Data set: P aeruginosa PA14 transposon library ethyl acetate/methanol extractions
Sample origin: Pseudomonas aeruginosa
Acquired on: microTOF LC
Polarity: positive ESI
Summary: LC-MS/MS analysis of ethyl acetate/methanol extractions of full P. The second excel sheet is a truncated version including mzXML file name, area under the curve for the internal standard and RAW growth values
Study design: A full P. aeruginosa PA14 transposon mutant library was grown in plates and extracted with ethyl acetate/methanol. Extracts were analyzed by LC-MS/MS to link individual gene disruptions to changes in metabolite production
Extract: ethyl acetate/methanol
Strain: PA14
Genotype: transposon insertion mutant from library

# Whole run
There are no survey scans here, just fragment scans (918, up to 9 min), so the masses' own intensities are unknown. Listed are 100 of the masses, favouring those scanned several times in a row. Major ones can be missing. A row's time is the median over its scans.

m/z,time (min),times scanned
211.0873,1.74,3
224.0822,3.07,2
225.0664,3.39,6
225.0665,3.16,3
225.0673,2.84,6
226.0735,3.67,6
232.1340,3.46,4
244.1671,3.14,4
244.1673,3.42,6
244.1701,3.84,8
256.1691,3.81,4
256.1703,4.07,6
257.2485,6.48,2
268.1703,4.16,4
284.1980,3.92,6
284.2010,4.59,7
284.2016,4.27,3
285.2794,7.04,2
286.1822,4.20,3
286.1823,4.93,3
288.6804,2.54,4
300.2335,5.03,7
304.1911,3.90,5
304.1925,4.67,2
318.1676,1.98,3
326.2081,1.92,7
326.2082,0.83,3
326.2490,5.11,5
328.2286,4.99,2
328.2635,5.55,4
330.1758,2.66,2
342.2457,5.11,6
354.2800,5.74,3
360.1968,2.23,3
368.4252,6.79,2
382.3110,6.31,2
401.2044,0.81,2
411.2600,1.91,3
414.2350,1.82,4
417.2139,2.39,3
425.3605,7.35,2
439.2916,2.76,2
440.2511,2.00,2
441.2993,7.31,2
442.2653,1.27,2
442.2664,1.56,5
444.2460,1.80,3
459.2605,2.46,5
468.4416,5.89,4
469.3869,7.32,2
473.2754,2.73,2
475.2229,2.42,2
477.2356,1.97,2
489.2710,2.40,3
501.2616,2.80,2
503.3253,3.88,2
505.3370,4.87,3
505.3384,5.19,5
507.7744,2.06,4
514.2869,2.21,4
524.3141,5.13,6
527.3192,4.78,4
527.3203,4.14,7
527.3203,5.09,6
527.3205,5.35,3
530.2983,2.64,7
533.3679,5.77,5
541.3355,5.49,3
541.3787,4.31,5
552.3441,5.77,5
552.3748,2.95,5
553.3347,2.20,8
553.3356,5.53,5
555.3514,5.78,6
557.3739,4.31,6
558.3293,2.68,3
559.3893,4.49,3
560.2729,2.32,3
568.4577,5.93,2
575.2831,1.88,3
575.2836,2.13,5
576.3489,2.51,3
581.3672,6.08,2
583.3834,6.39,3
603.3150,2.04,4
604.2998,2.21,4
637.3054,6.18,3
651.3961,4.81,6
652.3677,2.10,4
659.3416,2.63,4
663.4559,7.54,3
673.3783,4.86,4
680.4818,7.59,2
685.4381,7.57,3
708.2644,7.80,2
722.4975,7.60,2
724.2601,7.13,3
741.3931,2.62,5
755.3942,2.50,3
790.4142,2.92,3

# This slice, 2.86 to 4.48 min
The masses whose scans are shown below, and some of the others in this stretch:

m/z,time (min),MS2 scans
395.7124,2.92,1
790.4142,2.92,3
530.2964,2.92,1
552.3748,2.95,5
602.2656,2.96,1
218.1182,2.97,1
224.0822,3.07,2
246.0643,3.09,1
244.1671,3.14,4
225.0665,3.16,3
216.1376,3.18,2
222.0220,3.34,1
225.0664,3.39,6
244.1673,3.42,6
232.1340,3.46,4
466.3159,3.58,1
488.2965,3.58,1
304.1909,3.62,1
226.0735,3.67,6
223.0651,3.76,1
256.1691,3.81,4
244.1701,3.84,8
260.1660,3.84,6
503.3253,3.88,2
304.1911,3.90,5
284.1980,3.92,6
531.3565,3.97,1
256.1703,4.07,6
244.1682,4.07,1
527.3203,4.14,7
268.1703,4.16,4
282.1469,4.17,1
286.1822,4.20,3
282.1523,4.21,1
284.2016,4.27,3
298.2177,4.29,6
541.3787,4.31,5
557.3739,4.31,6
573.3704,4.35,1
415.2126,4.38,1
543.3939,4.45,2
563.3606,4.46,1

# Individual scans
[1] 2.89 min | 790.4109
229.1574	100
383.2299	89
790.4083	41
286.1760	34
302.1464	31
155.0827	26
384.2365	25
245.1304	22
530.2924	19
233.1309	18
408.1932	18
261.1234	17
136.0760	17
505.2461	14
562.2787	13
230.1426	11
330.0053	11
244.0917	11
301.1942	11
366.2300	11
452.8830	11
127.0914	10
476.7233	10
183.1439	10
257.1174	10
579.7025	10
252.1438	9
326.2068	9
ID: C41H56N7O9+; most likely C41H55N7O9 as [M+H]+. No structure assigned.
Chance of each structure for C41H55N7O9 [M+H]+: CCC(C)C(NC(=O)C1CCCN1C(=O)CNC(=O)C1CCCN1C(=O)C(Cc1ccccc1)NC(=O)C1CCCN1C(=O)C(N)Cc1ccc(O)cc1)C(=O)O (43%) | CCC(C)C(NC(=O)C1CCCN1C(=O)C(Cc1ccccc1)NC(=O)C1CCCN1C(=O)CNC(=O)C1CCCN1C(=O)C(N)Cc1ccc(O)cc1)C(=O)O (14%) | something else (43%)
Fragment ions: m/z 136.0760 C8H10NO+ | m/z 155.0827 C7H11N2O2+ | m/z 229.1574 C16H21O+ | m/z 230.1426 C12H16N5+ | m/z 261.1234 C14H17N2O3+ | m/z 790.4083 C41H56N7O9+ precursor

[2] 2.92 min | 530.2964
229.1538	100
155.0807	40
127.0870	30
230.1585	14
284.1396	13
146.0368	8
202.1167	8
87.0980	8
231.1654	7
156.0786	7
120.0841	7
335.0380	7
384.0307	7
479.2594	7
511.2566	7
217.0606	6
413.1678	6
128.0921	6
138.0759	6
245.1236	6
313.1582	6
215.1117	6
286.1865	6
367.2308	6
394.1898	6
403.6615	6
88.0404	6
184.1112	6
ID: Tentatively CCC(C)C(NC(=O)C1CCCN1C(=O)CNC(=O)C1CCCN1C(=O)C(N)Cc1ccccc1)C(=O)O or a related isomer (C27H39N5O6, [M+H]+). Likely class: Polypeptides. This scan alone may not settle the call.
Chance of each structure for C27H39N5O6 [M+H]+: CCC(C)C(NC(=O)C1CCCN1C(=O)CNC(=O)C1CCCN1C(=O)C(N)Cc1ccccc1)C(=O)O (33%) | CC(C)CC(NC(=O)C1CCCN1C(=O)CNC(=O)C1CCCN1C(=O)C(N)Cc1ccccc1)C(=O)O (in silico) (7%) | CCC(C)C(NC(=O)C1CCCN1C(=O)C(Cc1ccccc1)NC(=O)C1CCCN1C(=O)CN)C(=O)O (3%) | something else (57%)
Fragment ions: m/z 88.0404 C3H6NO2+ | m/z 127.0870 C6H11N2O+ | m/z 155.0807 C7H11N2O2+ | m/z 184.1112 C13H14N+ | m/z 202.1167 C8H16N3O3+ | m/z 215.1117 C8H15N4O3+ | m/z 217.0606 C11H9N2O3+ | m/z 229.1538 C11H21N2O3+ | m/z 245.1236 C9H17N4O4+ | m/z 284.1396 C16H18N3O2+ | m/z 286.1865 C12H24N5O3+ | m/z 313.1582 C18H21N2O3+ | m/z 413.1678 C22H25N2O6+

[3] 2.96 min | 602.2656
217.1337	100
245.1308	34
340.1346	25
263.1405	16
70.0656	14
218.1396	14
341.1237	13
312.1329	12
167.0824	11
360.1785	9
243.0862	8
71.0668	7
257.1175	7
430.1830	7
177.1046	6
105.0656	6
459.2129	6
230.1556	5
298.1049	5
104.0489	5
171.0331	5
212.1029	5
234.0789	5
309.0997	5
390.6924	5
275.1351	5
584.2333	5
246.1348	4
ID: C29H40N5O7S+; most likely C29H39N5O7S as [M+H]+. No structure assigned. This scan alone may not settle the call.
Chance of each structure for C29H39N5O7S [M+H]+: CSCCC(NC(=O)C1CCC(=O)N1)C(=O)N1CCCC1C(=O)NC(Cc1ccccc1)C(=O)N1CCCC1C(=O)O (in silico) (18%) | something else (82%)
Fragment ions: m/z 70.0656 C4H8N+ | m/z 104.0489 C7H6N+ | m/z 105.0656 C3H9N2O2+ | m/z 167.0824 C8H11N2O2+ | m/z 177.1046 C7H17N2OS+ | m/z 212.1029 C9H14N3O3+ | m/z 217.1337 C13H17N2O+

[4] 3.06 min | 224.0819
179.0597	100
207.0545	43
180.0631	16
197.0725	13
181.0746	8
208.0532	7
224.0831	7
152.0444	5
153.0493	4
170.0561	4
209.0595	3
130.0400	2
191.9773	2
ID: Best structure, with high confidence: phenazine-1-carboxamide, NC(=O)c1cccc2nc3ccccc3nc12 (C13H9N3O, [M+H]+). Likely class: Diazanaphthalenes.
Chance of each structure for C13H9N3O [M+H]+: phenazine-1-carboxamide, NC(=O)c1cccc2nc3ccccc3nc12 (95%) | something else (5%)
Fragment ions: m/z 179.0597 C12H7N2+ | m/z 181.0746 C12H9N2+ | m/z 197.0725 C12H9N2O+ | m/z 207.0545 C13H7N2O+ | m/z 224.0831 C13H10N3O+ precursor

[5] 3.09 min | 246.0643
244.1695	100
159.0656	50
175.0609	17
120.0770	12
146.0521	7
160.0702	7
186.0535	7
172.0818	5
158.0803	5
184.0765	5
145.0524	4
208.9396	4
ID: Comes out with scan 4, and the two masses fit one molecule, C13H9N3O, as [M+H]+ there and [M+Na]+ here. So this ion is probably C13H9N3NaO+.

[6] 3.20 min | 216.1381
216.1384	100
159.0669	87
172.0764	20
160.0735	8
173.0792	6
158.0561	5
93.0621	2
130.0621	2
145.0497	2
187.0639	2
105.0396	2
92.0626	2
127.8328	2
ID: Best ion formula, uncertain: C14H18NO+. This scan alone may not settle the call.
Fragment ions: m/z 172.0764 C11H10NO+ | m/z 216.1384 C14H18NO+ precursor

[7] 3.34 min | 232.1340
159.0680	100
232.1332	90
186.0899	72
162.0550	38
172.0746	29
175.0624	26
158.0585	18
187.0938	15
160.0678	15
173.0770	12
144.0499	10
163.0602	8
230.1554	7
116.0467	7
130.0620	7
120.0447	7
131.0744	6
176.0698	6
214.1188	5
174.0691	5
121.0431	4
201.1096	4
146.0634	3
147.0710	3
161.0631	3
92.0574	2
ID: Tentatively 1-hydroxy-2-pentylquinolin-4-one, CCCCCc1cc(=O)c2ccccc2n1O (C14H17NO2, [M+H]+).
Chance of each structure for C14H17NO2 [M+H]+: 1-hydroxy-2-pentylquinolin-4-one, CCCCCc1cc(=O)c2ccccc2n1O (50%) | something else (50%)
Fragment ions: m/z 120.0447 C7H6NO+ | m/z 158.0585 C10H8NO+ | m/z 162.0550 C9H8NO2+ | m/z 172.0746 C11H10NO+ | m/z 176.0698 C10H10NO2+ | m/z 186.0899 C12H12NO+ | m/z 232.1332 C14H18NO2+ precursor

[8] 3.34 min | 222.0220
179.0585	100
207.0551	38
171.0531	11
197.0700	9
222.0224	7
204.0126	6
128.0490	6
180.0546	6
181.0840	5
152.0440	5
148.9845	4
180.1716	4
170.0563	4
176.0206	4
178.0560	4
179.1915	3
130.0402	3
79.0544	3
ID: Best ion formula, uncertain: C10H8NO3S+. This scan alone may not settle the call. Some main peaks are unassigned, so the spectrum may be mixed.

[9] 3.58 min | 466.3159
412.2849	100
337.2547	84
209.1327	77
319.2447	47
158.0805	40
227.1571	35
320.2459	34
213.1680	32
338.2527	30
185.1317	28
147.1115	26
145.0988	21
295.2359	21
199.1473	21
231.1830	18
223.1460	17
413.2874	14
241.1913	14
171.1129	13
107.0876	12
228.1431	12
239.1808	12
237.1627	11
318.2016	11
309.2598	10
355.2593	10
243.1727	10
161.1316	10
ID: Tentatively glycocholic acid, CC(CCC(=O)NCC(=O)O)C1CCC2C3C(O)CC4CC(O)CCC4(C)C3CC(O)C12C (C26H43NO6, [M+H]+). Likely class: Steroids and steroid derivatives.
Chance of each structure for C26H43NO6 [M+H]+: glycocholic acid, CC(CCC(=O)NCC(=O)O)C1CCC2C3C(O)CC4CC(O)CCC4(C)C3CC(O)C12C (51%) | CC(CCC(=O)NCC(=O)O)C1CCC2C3(O)CCC4CC(O)CCC4(C)C3CC(O)C12C (13%) | CC(CCC(=O)NCC(=O)O)C1CCC2C3CC(O)C4CC(O)CCC4(C)C3CC(O)C12C (3%) | something else (33%)
Fragment ions: m/z 158.0805 C7H12NO3+ | m/z 161.1316 C12H17+ | m/z 185.1317 C14H17+ | m/z 199.1473 C15H19+ | m/z 209.1327 C16H17+ | m/z 223.1460 C17H19+ | m/z 237.1627 C18H21+ | m/z 239.1808 C18H23+ | m/z 243.1727 C17H23O+ | m/z 309.2598 C23H33+ | m/z 320.2459 C16H34NO5+ | m/z 338.2527 C16H36NO6+ | m/z 355.2593 C24H35O2+ | m/z 412.2849 C26H38NO3+

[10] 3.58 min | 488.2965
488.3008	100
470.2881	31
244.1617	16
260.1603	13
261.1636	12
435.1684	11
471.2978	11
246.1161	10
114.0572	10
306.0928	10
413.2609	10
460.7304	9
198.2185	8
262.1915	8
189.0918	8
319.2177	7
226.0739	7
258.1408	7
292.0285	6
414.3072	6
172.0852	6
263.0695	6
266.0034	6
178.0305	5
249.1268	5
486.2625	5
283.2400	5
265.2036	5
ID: Appears at about the same time as scan 9, and the two masses fit one molecule, C26H43NO6, as [M+H]+ there and [M+Na]+ here. So this ion is probably C26H43NNaO6+.
Fragment ions: m/z 189.0918 C12H13O2+ | m/z 260.1603 C14H23NNaO2+ | m/z 306.0928 C13H17NNaO6+ | m/z 470.2881 C26H41NNaO5+ | m/z 488.3008 C26H43NNaO6+ precursor

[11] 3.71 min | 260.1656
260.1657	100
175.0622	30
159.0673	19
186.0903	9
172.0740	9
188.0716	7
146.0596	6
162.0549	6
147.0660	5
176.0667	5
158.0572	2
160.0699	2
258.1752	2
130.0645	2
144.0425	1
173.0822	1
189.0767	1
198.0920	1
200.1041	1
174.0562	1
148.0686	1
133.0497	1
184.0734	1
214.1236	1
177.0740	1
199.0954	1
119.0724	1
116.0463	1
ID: Likely calcium adduct ion: CaC15H26N+.

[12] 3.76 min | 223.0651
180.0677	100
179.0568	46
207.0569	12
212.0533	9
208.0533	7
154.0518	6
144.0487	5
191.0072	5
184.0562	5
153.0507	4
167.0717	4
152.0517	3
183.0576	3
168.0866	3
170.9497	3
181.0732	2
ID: Likely calcium adduct ion: CaC10H15O3+. This scan alone may not settle the call.

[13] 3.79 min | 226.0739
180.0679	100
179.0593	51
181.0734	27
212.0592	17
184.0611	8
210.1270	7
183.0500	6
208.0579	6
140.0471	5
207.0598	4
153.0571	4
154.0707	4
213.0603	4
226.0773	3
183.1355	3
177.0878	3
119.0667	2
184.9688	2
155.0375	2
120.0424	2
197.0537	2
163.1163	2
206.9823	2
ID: Likely calcium adduct ion: CaC6H18O6+. This scan alone may not settle the call.

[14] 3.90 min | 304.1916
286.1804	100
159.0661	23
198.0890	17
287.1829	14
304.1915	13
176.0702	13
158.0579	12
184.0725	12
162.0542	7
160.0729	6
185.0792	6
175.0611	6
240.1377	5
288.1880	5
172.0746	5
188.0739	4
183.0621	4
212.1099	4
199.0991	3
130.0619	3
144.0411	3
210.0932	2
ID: Best ion formula, uncertain: C18H26NO3+.
Fragment ions: m/z 162.0542 C9H8NO2+ | m/z 172.0746 C11H10NO+ | m/z 176.0702 C10H10NO2+ | m/z 240.1377 C16H18NO+ | m/z 286.1804 C18H24NO2+ | m/z 304.1915 C18H26NO3+ precursor

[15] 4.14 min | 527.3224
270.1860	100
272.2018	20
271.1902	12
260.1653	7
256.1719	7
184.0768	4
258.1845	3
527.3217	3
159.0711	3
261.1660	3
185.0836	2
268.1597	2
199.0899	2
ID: Best ion formula, uncertain: C26H48NaO9+. Some main peaks are unassigned, so the spectrum may be mixed.

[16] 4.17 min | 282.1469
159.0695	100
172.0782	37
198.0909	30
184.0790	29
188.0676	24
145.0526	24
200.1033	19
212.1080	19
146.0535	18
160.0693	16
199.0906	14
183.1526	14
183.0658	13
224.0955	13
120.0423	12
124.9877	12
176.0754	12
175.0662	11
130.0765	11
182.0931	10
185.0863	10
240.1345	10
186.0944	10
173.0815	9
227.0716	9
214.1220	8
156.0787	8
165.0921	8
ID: Best ion formula, uncertain: C18H20NO2+. This scan alone may not settle the call. Some main peaks are unassigned, so the spectrum may be mixed.

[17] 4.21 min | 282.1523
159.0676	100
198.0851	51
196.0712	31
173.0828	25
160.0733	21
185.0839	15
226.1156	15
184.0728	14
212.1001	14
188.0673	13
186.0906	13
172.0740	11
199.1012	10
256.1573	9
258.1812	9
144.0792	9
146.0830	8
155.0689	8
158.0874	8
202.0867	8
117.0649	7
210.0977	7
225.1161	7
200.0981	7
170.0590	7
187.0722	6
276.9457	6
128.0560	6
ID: Best ion formula, uncertain: C18H20NO2+. This scan alone may not settle the call.
Fragment ions: m/z 144.0792 C10H10N+ | m/z 170.0590 C11H8NO+ | m/z 172.0740 C11H10NO+ | m/z 186.0906 C12H12NO+ | m/z 202.0867 C12H12NO2+

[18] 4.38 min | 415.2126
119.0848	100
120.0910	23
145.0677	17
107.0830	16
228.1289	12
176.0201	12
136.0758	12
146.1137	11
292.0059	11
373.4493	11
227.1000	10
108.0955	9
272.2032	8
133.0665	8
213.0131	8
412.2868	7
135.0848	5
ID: Best ion formula, uncertain: C24H31O6+. Some main peaks are unassigned, so the spectrum may be mixed.

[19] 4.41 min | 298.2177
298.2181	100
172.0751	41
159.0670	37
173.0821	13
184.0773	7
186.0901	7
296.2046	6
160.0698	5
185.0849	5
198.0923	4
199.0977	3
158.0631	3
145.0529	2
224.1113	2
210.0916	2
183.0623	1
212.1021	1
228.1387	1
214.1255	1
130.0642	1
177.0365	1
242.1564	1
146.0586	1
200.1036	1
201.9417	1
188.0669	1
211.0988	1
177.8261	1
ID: Best ion formula, uncertain: C20H28NO+. This scan alone may not settle the call.
Fragment ions: m/z 172.0751 C11H10NO+ | m/z 184.0773 C12H10NO+ | m/z 186.0901 C12H12NO+ | m/z 198.0923 C13H12NO+ | m/z 298.2181 C20H28NO+ precursor

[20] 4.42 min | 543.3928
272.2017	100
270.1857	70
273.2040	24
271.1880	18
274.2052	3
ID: Best ion formula, uncertain: C36H51N2O2+.
Fragment ions: m/z 270.1857 C18H24NO+ | m/z 272.2017 C18H26NO+

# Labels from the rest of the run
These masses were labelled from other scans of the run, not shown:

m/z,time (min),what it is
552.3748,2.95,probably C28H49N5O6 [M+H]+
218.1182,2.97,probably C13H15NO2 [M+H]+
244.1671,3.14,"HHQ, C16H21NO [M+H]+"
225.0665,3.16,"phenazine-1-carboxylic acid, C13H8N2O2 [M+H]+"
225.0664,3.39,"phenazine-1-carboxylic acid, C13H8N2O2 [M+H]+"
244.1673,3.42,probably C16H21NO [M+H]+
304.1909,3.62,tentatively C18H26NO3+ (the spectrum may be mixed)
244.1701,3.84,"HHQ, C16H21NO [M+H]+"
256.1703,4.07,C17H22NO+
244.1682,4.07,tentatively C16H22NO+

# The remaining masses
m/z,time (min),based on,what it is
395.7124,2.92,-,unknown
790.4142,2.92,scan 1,probably C41H55N7O9 [M+H]+
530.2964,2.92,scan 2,"tentatively CCC(C)C(NC(=O)C1CCCN1C(=O)CNC(=O)C1CCCN1C(=O)C(N)Cc1ccccc1)C(=O)O or an isomer, C27H39N5O6 [M+H]+"
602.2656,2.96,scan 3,probably C29H39N5O7S [M+H]+
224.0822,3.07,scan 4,"phenazine-1-carboxamide, C13H9N3O [M+H]+"
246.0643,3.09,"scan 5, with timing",probably [M+Na]+ of the molecule that gives 224.0822 (phenazine-1-carboxamide)
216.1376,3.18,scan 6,tentatively C14H18NO+
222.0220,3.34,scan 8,tentatively C10H8NO3S+ (the spectrum may be mixed)
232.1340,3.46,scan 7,"tentatively 1-hydroxy-2-pentylquinolin-4-one, C14H17NO2 [M+H]+"
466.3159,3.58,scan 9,"tentatively glycocholic acid, C26H43NO6 [M+H]+"
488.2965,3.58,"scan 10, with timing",probably [M+Na]+ of the molecule that gives 466.3159 (tentatively glycocholic acid)
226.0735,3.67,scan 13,probably a calcium adduct ion
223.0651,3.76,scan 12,probably a calcium adduct ion
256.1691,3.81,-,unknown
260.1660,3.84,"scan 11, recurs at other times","probably a calcium adduct ion (perhaps background, or a peak's tail)"
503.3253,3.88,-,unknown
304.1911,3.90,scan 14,tentatively C18H26NO3+
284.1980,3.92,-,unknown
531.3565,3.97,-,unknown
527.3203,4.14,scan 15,tentatively C26H48NaO9+ (the spectrum may be mixed)
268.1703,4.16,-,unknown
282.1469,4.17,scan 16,tentatively C18H20NO2+ (the spectrum may be mixed)
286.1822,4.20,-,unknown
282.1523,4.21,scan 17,tentatively C18H20NO2+
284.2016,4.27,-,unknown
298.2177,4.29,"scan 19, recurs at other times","tentatively C20H28NO+ (perhaps background, or a peak's tail)"
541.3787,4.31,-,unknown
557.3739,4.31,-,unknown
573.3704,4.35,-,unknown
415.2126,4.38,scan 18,tentatively C24H31O6+ (the spectrum may be mixed)
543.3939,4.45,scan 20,tentatively C36H51N2O2+
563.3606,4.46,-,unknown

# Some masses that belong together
- At 3.07 min, 2 masses probably come from one molecule, phenazine-1-carboxamide (C13H9N3O): 224.0822 [M+H]+ and 246.0643 [M+Na]+.
- At 3.58 min, 2 masses probably come from one molecule, tentatively glycocholic acid (C26H43NO6): 466.3159 [M+H]+ and 488.2965 [M+Na]+.